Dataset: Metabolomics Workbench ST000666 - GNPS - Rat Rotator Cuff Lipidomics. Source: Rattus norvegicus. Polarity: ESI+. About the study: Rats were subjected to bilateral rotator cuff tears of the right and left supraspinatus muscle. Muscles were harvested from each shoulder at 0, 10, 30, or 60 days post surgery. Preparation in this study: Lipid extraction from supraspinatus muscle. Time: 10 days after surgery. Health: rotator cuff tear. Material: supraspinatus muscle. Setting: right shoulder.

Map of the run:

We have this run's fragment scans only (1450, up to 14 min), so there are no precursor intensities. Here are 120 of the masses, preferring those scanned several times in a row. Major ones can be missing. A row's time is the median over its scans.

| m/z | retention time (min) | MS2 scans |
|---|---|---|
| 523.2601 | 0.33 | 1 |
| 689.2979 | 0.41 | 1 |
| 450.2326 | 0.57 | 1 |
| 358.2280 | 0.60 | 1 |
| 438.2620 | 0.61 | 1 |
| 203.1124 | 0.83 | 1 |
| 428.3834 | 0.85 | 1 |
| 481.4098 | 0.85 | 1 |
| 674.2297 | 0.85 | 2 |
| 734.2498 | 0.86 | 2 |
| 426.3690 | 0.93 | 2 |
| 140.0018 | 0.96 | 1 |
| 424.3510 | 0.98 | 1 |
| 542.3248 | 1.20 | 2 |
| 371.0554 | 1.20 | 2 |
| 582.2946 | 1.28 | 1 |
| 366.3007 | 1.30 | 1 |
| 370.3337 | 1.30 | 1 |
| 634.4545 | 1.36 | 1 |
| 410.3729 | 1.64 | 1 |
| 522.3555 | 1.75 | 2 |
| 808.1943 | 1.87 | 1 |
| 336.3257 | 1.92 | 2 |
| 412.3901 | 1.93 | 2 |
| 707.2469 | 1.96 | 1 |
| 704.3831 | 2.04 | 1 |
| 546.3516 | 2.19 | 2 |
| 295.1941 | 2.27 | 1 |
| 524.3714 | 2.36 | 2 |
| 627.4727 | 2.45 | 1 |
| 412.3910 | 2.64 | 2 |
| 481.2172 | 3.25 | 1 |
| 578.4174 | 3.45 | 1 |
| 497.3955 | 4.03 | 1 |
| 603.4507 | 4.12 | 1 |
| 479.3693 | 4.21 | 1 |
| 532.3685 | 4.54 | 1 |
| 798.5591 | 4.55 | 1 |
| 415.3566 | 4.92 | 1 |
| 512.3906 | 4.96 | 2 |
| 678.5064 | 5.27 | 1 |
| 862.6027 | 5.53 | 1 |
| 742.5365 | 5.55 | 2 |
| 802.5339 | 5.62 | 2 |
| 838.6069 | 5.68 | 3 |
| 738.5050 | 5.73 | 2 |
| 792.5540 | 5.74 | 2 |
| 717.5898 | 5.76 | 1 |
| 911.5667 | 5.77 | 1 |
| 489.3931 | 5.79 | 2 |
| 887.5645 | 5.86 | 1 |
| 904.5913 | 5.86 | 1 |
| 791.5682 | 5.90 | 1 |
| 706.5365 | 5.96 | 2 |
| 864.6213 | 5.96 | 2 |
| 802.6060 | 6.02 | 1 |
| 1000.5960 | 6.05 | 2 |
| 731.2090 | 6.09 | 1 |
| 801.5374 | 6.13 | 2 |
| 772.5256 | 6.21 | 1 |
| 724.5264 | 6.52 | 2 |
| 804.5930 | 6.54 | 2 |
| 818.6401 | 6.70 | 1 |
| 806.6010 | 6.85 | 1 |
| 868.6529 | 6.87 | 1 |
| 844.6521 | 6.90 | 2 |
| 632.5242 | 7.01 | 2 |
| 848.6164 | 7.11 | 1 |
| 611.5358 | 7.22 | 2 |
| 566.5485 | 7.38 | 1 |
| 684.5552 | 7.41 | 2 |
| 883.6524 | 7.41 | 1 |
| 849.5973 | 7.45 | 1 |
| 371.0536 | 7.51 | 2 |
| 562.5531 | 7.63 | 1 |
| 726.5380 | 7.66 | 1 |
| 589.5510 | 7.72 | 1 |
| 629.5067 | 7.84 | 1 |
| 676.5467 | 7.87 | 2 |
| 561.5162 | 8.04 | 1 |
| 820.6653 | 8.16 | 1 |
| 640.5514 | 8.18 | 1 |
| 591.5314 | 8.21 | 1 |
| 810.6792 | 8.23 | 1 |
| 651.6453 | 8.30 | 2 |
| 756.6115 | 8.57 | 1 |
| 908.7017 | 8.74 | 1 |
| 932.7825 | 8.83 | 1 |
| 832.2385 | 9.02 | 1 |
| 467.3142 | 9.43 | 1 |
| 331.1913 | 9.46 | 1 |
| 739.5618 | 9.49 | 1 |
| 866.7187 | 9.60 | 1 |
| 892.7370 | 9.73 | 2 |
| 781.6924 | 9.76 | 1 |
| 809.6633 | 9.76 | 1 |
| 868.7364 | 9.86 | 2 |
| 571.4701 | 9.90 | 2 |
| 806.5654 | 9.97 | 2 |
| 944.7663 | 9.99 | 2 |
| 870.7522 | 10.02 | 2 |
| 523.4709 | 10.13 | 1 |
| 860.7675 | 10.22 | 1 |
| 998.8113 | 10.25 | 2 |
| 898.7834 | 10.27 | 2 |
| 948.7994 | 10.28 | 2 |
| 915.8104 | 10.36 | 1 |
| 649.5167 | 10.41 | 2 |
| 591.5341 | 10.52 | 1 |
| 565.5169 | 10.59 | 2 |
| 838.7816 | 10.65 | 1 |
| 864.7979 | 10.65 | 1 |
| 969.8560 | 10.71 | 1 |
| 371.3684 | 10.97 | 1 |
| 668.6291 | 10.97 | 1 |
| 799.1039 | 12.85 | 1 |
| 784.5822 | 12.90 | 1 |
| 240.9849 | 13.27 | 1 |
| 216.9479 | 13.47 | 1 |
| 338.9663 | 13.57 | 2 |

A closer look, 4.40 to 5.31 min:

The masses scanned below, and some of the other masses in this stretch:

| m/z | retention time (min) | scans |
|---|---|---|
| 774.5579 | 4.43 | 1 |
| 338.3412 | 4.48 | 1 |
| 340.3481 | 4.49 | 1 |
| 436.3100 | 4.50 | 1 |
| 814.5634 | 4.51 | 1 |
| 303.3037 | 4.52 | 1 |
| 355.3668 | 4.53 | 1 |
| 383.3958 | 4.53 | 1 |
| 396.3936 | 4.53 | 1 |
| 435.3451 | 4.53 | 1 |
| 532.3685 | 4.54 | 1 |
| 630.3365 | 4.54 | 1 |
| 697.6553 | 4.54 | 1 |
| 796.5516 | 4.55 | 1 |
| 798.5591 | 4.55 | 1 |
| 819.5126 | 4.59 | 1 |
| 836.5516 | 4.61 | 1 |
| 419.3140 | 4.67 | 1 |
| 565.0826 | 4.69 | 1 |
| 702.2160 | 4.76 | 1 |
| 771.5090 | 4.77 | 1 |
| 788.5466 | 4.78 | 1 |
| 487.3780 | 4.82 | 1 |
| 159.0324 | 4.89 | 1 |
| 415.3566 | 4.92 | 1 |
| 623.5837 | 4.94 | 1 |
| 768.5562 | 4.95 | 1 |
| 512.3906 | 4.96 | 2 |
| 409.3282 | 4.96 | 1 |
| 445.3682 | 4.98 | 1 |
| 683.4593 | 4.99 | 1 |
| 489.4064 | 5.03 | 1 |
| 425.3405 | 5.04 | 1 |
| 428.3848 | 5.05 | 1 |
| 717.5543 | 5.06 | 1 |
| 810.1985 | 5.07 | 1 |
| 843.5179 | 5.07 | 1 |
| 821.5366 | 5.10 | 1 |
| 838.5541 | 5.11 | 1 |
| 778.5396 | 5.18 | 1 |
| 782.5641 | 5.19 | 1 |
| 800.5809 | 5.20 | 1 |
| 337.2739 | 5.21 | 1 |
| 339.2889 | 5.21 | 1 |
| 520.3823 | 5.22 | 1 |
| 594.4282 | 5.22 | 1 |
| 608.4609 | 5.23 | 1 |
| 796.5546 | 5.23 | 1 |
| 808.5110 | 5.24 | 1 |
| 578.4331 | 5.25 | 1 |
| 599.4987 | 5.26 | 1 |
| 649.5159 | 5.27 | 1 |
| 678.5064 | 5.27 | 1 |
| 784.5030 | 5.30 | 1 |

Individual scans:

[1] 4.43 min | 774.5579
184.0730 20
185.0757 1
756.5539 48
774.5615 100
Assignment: Probably PC 34:2;O, C42H80NO9P, as [M+H]+.
Peaks: 184.0730 C5H15NO4P+; 756.5539 C42H79NO8P+ (H2O lost); 774.5615 C42H81NO9P+ precursor

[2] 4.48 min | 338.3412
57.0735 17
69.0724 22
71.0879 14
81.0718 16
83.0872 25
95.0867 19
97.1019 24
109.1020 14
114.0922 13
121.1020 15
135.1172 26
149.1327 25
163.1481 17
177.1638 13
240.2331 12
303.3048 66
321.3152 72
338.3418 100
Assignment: Ion formula C22H44NO+; adduct and structure open. Likely class: Fatty Acyls.
Peaks: 97.1019 C7H13+; 109.1020 C8H13+; 114.0922 C6H12NO+; 121.1020 C9H13+; 135.1172 C10H15+; 149.1327 C11H17+; 163.1481 C12H19+; 177.1638 C13H21+; 240.2331 C15H30NO+ (C7H14 lost); 303.3048 C22H39+ (H2O + NH3 lost); 321.3152 C22H41O+ (NH3 lost); 338.3418 C22H44NO+ precursor

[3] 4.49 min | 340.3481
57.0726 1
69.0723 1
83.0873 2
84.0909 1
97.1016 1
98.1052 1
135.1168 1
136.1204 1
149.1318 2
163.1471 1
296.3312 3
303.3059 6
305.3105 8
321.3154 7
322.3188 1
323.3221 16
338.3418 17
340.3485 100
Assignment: Probably FA 22:1 amide, C22H43NO, as [M+H]+. What was isolated is the M+2 isotope of that ion.

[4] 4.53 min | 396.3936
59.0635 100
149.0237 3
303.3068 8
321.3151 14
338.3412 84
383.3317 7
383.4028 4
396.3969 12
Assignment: Best ion formula, uncertain: C24H50N3O+. Another ion of the same compound would help confirm this.

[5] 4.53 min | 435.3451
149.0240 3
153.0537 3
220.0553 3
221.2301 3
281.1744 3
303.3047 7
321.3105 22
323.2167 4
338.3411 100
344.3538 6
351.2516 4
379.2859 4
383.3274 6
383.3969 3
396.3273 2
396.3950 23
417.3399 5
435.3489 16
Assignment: Best ion formula, uncertain: C27H47O4+. A better scan would help confirm this. Some main peaks are unassigned, so the spectrum may be mixed.

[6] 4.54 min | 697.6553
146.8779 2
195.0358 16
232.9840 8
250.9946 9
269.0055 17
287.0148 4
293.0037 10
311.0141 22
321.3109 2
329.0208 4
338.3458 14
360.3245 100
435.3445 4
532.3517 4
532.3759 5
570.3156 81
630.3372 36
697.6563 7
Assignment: Ion formula C44H86N2NaO2+; adduct and structure open. Another ion of the same compound would help confirm this. Some main peaks are unassigned, so the spectrum may be mixed.

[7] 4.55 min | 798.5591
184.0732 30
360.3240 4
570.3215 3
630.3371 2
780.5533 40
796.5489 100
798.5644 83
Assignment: Best ion formula, uncertain: C44H81NO9P+. A better scan would help confirm this.

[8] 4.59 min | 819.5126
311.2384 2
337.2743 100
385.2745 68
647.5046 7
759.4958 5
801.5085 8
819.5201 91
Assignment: Best ion formula, uncertain: C46H76O10P+.
Peaks: 337.2743 C21H37O3+; 385.2745 C25H37O3+; 759.4958 C44H72O8P+ (C2H4O2 lost); 801.5085 C46H74O9P+ (H2O lost); 819.5201 C46H76O10P+ precursor

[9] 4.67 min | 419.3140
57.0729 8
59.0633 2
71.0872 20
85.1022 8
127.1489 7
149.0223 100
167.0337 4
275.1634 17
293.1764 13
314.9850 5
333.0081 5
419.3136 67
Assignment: Ion formula C26H43O4+; adduct and structure open. A better scan would help confirm this.

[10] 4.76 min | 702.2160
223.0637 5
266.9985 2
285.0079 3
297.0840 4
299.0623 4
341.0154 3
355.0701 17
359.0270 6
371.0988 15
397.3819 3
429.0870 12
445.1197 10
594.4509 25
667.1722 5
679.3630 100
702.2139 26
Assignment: Reads as siloxane background ion. A better scan would help confirm this.

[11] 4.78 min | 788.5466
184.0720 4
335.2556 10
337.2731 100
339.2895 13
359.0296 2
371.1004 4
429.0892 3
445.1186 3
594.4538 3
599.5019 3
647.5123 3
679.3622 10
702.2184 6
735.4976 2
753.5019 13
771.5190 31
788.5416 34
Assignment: Likely formula C42H75O10P ([M+NH4]+, ion C42H79NO10P+).
Peaks: 337.2731 C21H37O3+; 339.2895 C21H39O3+; 771.5190 C42H76O10P+ (NH3 lost); 788.5416 C42H79NO10P+ precursor

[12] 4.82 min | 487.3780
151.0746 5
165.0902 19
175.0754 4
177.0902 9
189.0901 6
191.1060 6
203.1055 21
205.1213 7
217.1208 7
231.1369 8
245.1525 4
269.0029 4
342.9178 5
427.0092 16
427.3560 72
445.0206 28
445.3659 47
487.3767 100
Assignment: Best ion formula, uncertain: C31H51O4+. Likely class: Prenol lipids.
Peaks: 151.0746 C9H11O2+; 165.0902 C10H13O2+; 175.0754 C11H11O2+; 177.0902 C11H13O2+; 189.0901 C12H13O2+; 191.1060 C12H15O2+; 205.1213 C13H17O2+; 231.1369 C15H19O2+; 245.1525 C16H21O2+; 427.3560 C29H47O2+ (C2H4O2 lost); 445.3659 C29H49O3+ (C2H2O lost); 487.3767 C31H51O4+ precursor

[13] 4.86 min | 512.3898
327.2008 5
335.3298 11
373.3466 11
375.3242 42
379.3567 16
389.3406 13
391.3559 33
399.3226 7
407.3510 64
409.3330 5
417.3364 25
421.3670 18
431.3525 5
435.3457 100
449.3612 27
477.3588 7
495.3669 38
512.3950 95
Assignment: Likely formula C29H50O6 ([M+NH4]+, ion C29H54NO6+).
Peaks: 335.3298 C23H43O+ (C6H11NO5 lost); 373.3466 C26H45O+ (C3H9NO5 lost); 375.3242 C25H43O2+ (C4H11NO4 lost); 379.3567 C25H47O2+ (C4H7NO4 lost); 389.3406 C26H45O2+ (C3H9NO4 lost); 391.3559 C26H47O2+ (C3H7NO4 lost); 407.3510 C26H47O3+ (C3H7NO3 lost); 409.3330 C25H45O4+ (C4H9NO2 lost); 417.3364 C27H45O3+; 421.3670 C27H49O3+ (C2H5NO3 lost); 431.3525 C28H47O3+; 435.3457 C27H47O4+ (C2H7NO2 lost); 449.3612 C28H49O4+ (CH5NO2 lost); 477.3588 C29H49O5+ (H2O + NH3 lost); 495.3669 C29H51O6+ (NH3 lost); 512.3950 C29H54NO6+ precursor

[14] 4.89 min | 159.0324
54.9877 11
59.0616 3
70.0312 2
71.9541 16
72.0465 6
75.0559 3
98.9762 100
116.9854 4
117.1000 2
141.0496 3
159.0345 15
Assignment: Reads as inorganic or metal-containing ion.

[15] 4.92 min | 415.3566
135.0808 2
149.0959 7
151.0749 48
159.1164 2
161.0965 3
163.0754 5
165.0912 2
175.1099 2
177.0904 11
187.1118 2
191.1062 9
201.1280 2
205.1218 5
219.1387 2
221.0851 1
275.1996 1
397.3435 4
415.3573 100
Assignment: Ion formula C28H47O2+; adduct and structure open.
Peaks: 149.0959 C10H13O+; 151.0749 C9H11O2+; 161.0965 C11H13O+; 163.0754 C10H11O2+; 177.0904 C11H13O2+; 187.1118 C13H15O+; 191.1062 C12H15O2+; 205.1218 C13H17O2+; 219.1387 C14H19O2+ (C14H28 lost); 415.3573 C28H47O2+ precursor

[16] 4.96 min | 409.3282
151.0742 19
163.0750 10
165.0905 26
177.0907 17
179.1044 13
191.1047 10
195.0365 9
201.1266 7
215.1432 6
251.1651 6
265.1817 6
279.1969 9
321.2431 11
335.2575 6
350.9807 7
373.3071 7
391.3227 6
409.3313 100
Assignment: Losses from the precursor: 2 H2O to 373.3071.

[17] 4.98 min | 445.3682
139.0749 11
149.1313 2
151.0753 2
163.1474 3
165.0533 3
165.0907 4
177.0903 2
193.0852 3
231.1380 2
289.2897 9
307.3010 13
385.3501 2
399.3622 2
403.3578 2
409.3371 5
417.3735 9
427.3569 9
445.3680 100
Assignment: Ion formula C29H49O3+; adduct and structure open.
Peaks: 139.0749 C8H11O2+; 151.0753 C9H11O2+; 163.1474 C12H19+; 165.0907 C10H13O2+; 177.0903 C11H13O2+; 193.0852 C11H13O3+; 231.1380 C15H19O2+; 289.2897 C21H37+ (C8H12O3 lost); 307.3010 C21H39O+ (C8H10O2 lost); 399.3622 C28H47O+ (CH2O2 lost); 403.3578 C27H47O2+ (C2H2O lost); 417.3735 C28H49O2+ (CO lost); 427.3569 C29H47O2+ (H2O lost); 445.3680 C29H49O3+ precursor

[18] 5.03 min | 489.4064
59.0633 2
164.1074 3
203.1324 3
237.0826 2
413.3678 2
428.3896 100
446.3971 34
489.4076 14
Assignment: Candidate ion formulas, none certain: C30H53N2O3+, score 0.31.

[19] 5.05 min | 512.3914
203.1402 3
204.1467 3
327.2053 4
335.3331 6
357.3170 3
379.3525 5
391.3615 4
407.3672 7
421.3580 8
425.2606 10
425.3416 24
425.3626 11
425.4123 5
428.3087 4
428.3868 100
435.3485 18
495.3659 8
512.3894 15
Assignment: Likely formula C29H50O6 ([M+NH4]+, ion C29H54NO6+). A better scan would help confirm this.
Peaks: 335.3331 C23H43O+ (C6H11NO5 lost); 425.3626 C26H49O4+ (C3H5NO2 lost); 435.3485 C27H47O4+ (C2H7NO2 lost); 495.3659 C29H51O6+ (NH3 lost); 512.3894 C29H54NO6+ precursor

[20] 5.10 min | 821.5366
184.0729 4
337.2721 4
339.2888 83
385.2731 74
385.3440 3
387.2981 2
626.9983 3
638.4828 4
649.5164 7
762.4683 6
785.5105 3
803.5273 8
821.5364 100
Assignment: Best ion formula, uncertain: C46H78O10P+.
Peaks: 337.2721 C21H37O3+; 339.2888 C21H39O3+; 803.5273 C46H76O9P+ (H2O lost); 821.5364 C46H78O10P+ precursor

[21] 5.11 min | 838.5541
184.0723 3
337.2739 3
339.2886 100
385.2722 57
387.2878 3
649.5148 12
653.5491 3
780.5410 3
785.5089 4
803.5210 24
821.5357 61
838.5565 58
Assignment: Best ion formula, uncertain: C46H81NO10P+.
Peaks: 339.2886 C21H39O3+; 803.5210 C46H76O9P+ (H2O + NH3 lost); 821.5357 C46H78O10P+ (NH3 lost); 838.5565 C46H81NO10P+ precursor

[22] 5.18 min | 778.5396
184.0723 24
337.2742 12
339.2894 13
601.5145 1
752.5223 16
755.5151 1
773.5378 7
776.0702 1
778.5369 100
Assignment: [M+H]+ of PC 36:6, C44H76NO8P (rule-based lipid annotation).
Peaks: 337.2742 C21H37O3+; 339.2894 C21H39O3+; 752.5223 C42H75NO8P+ (C2H2 lost); 778.5369 C44H77NO8P+ precursor

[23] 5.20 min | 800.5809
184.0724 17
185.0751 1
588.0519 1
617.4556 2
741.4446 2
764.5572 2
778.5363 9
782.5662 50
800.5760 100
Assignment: A weak lead: PC 36:3;O, C44H82NO9P, [M+H]+.
Peaks: 184.0724 C5H15NO4P+; 782.5662 C44H81NO8P+ (H2O lost); 800.5760 C44H83NO9P+ precursor

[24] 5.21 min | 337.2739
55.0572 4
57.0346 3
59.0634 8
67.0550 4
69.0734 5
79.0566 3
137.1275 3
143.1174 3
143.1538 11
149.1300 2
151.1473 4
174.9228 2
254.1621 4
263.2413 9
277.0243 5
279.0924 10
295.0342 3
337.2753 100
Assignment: Best ion formula, uncertain: C21H37O3+.

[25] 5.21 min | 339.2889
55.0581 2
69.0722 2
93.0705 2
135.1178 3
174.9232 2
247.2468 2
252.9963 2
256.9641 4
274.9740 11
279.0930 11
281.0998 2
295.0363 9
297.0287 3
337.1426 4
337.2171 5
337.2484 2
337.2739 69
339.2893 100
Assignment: Best ion formula, uncertain: C21H39O3+.

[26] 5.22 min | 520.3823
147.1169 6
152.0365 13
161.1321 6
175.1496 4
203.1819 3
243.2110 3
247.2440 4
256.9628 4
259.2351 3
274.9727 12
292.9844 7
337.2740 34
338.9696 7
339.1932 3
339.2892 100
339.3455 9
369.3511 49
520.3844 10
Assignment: By mass alone: 161.1321 C12H17+, 147.1169 C11H15+.

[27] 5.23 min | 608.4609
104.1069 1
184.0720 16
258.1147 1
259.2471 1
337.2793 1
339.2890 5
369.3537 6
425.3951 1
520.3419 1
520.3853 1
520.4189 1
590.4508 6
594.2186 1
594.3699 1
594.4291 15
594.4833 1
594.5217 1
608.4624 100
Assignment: Lipid: LPC 24:0 (C32H66NO7P, [M+H]+).
Peaks: 104.1069 C5H14NO+; 339.2890 C21H39O3+; 608.4624 C32H67NO7P+ precursor

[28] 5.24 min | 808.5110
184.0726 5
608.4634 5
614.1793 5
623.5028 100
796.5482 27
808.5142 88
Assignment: [M+H]+ of PS 38:6, C44H74NO10P (rule-based lipid annotation).
Peaks: 608.4634 C32H67NO7P+; 808.5142 C44H75NO10P+ precursor

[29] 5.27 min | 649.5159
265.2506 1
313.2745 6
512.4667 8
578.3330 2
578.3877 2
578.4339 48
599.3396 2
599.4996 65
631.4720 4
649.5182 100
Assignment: Best ion formula, uncertain: C43H69O4+. A better scan would help confirm this.

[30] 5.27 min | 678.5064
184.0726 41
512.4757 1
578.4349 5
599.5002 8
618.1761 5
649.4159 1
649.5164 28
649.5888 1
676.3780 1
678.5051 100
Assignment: [M+H]+ of PC 28:0, C36H72NO8P (rule-based lipid annotation).
Peaks: 184.0726 C5H15NO4P+; 578.4349 C34H61NO4P+; 678.5051 C36H73NO8P+ precursor

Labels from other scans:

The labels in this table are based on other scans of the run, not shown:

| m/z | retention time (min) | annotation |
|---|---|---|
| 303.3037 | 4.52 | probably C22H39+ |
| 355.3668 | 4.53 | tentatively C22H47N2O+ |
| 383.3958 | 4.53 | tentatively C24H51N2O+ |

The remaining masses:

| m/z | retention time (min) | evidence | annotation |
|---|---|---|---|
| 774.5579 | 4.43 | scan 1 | likely PC 34:2;O, C42H80NO9P [M+H]+ |
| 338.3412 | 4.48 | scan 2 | C22H44NO+ |
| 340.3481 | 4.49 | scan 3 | perhaps an isotope peak of C22H44NO+ |
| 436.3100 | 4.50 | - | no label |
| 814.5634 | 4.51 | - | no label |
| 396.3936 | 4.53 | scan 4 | tentatively C24H50N3O+ |
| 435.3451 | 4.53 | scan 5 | tentatively C27H47O4+ (the spectrum may be mixed) |
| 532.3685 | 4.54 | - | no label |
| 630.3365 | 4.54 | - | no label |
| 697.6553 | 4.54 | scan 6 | probably C44H86N2NaO2+ (the spectrum may be mixed) |
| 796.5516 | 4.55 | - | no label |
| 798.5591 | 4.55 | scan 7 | tentatively C44H81NO9P+ |
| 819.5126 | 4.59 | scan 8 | tentatively C46H76O10P+ |
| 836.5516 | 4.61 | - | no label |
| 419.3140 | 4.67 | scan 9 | probably C26H43O4+ |
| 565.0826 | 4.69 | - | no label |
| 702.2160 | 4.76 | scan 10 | probably a siloxane background ion |
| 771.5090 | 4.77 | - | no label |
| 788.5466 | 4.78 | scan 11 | probably C42H75O10P [M+NH4]+ |
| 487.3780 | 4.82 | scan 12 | tentatively C31H51O4+ |
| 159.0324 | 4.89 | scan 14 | probably an inorganic or metal-containing ion |
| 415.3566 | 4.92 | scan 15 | C28H47O2+ |
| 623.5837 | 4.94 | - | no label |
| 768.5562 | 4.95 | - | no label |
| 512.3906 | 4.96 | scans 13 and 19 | probably C29H50O6 [M+NH4]+ |
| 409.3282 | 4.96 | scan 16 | no label |
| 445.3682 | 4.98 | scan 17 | C29H49O3+ |
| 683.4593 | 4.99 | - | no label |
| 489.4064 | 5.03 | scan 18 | no label |
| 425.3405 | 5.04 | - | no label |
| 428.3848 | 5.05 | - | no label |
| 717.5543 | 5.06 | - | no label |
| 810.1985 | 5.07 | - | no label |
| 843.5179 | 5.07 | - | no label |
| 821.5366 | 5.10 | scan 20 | tentatively C46H78O10P+ |
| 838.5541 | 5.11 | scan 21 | tentatively C46H81NO10P+ |
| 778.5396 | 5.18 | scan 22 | PC 36:6, C44H76NO8P [M+H]+ |
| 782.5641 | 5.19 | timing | probably [M+H-H2O]+ of the molecule that gives 800.5809 (tentatively PC 36:3;O) |
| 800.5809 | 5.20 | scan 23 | tentatively PC 36:3;O, C44H82NO9P [M+H]+ |
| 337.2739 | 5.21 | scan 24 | tentatively C21H37O3+ |
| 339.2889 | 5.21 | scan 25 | tentatively C21H39O3+ |
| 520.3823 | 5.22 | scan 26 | no label |
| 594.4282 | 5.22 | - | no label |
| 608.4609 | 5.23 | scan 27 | LPC 24:0, C32H66NO7P [M+H]+ |
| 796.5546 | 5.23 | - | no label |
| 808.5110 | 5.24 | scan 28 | PS 38:6, C44H74NO10P [M+H]+ |
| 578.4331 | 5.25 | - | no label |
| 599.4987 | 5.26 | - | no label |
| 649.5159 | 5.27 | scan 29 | tentatively C43H69O4+ |
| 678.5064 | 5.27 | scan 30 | PC 28:0, C36H72NO8P [M+H]+ |
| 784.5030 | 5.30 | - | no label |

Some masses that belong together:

- At 5.20 min, 2 masses probably come from one molecule, tentatively PC 36:3;O (C44H82NO9P): 800.5809 [M+H]+ and 782.5641 [M+H-H2O]+.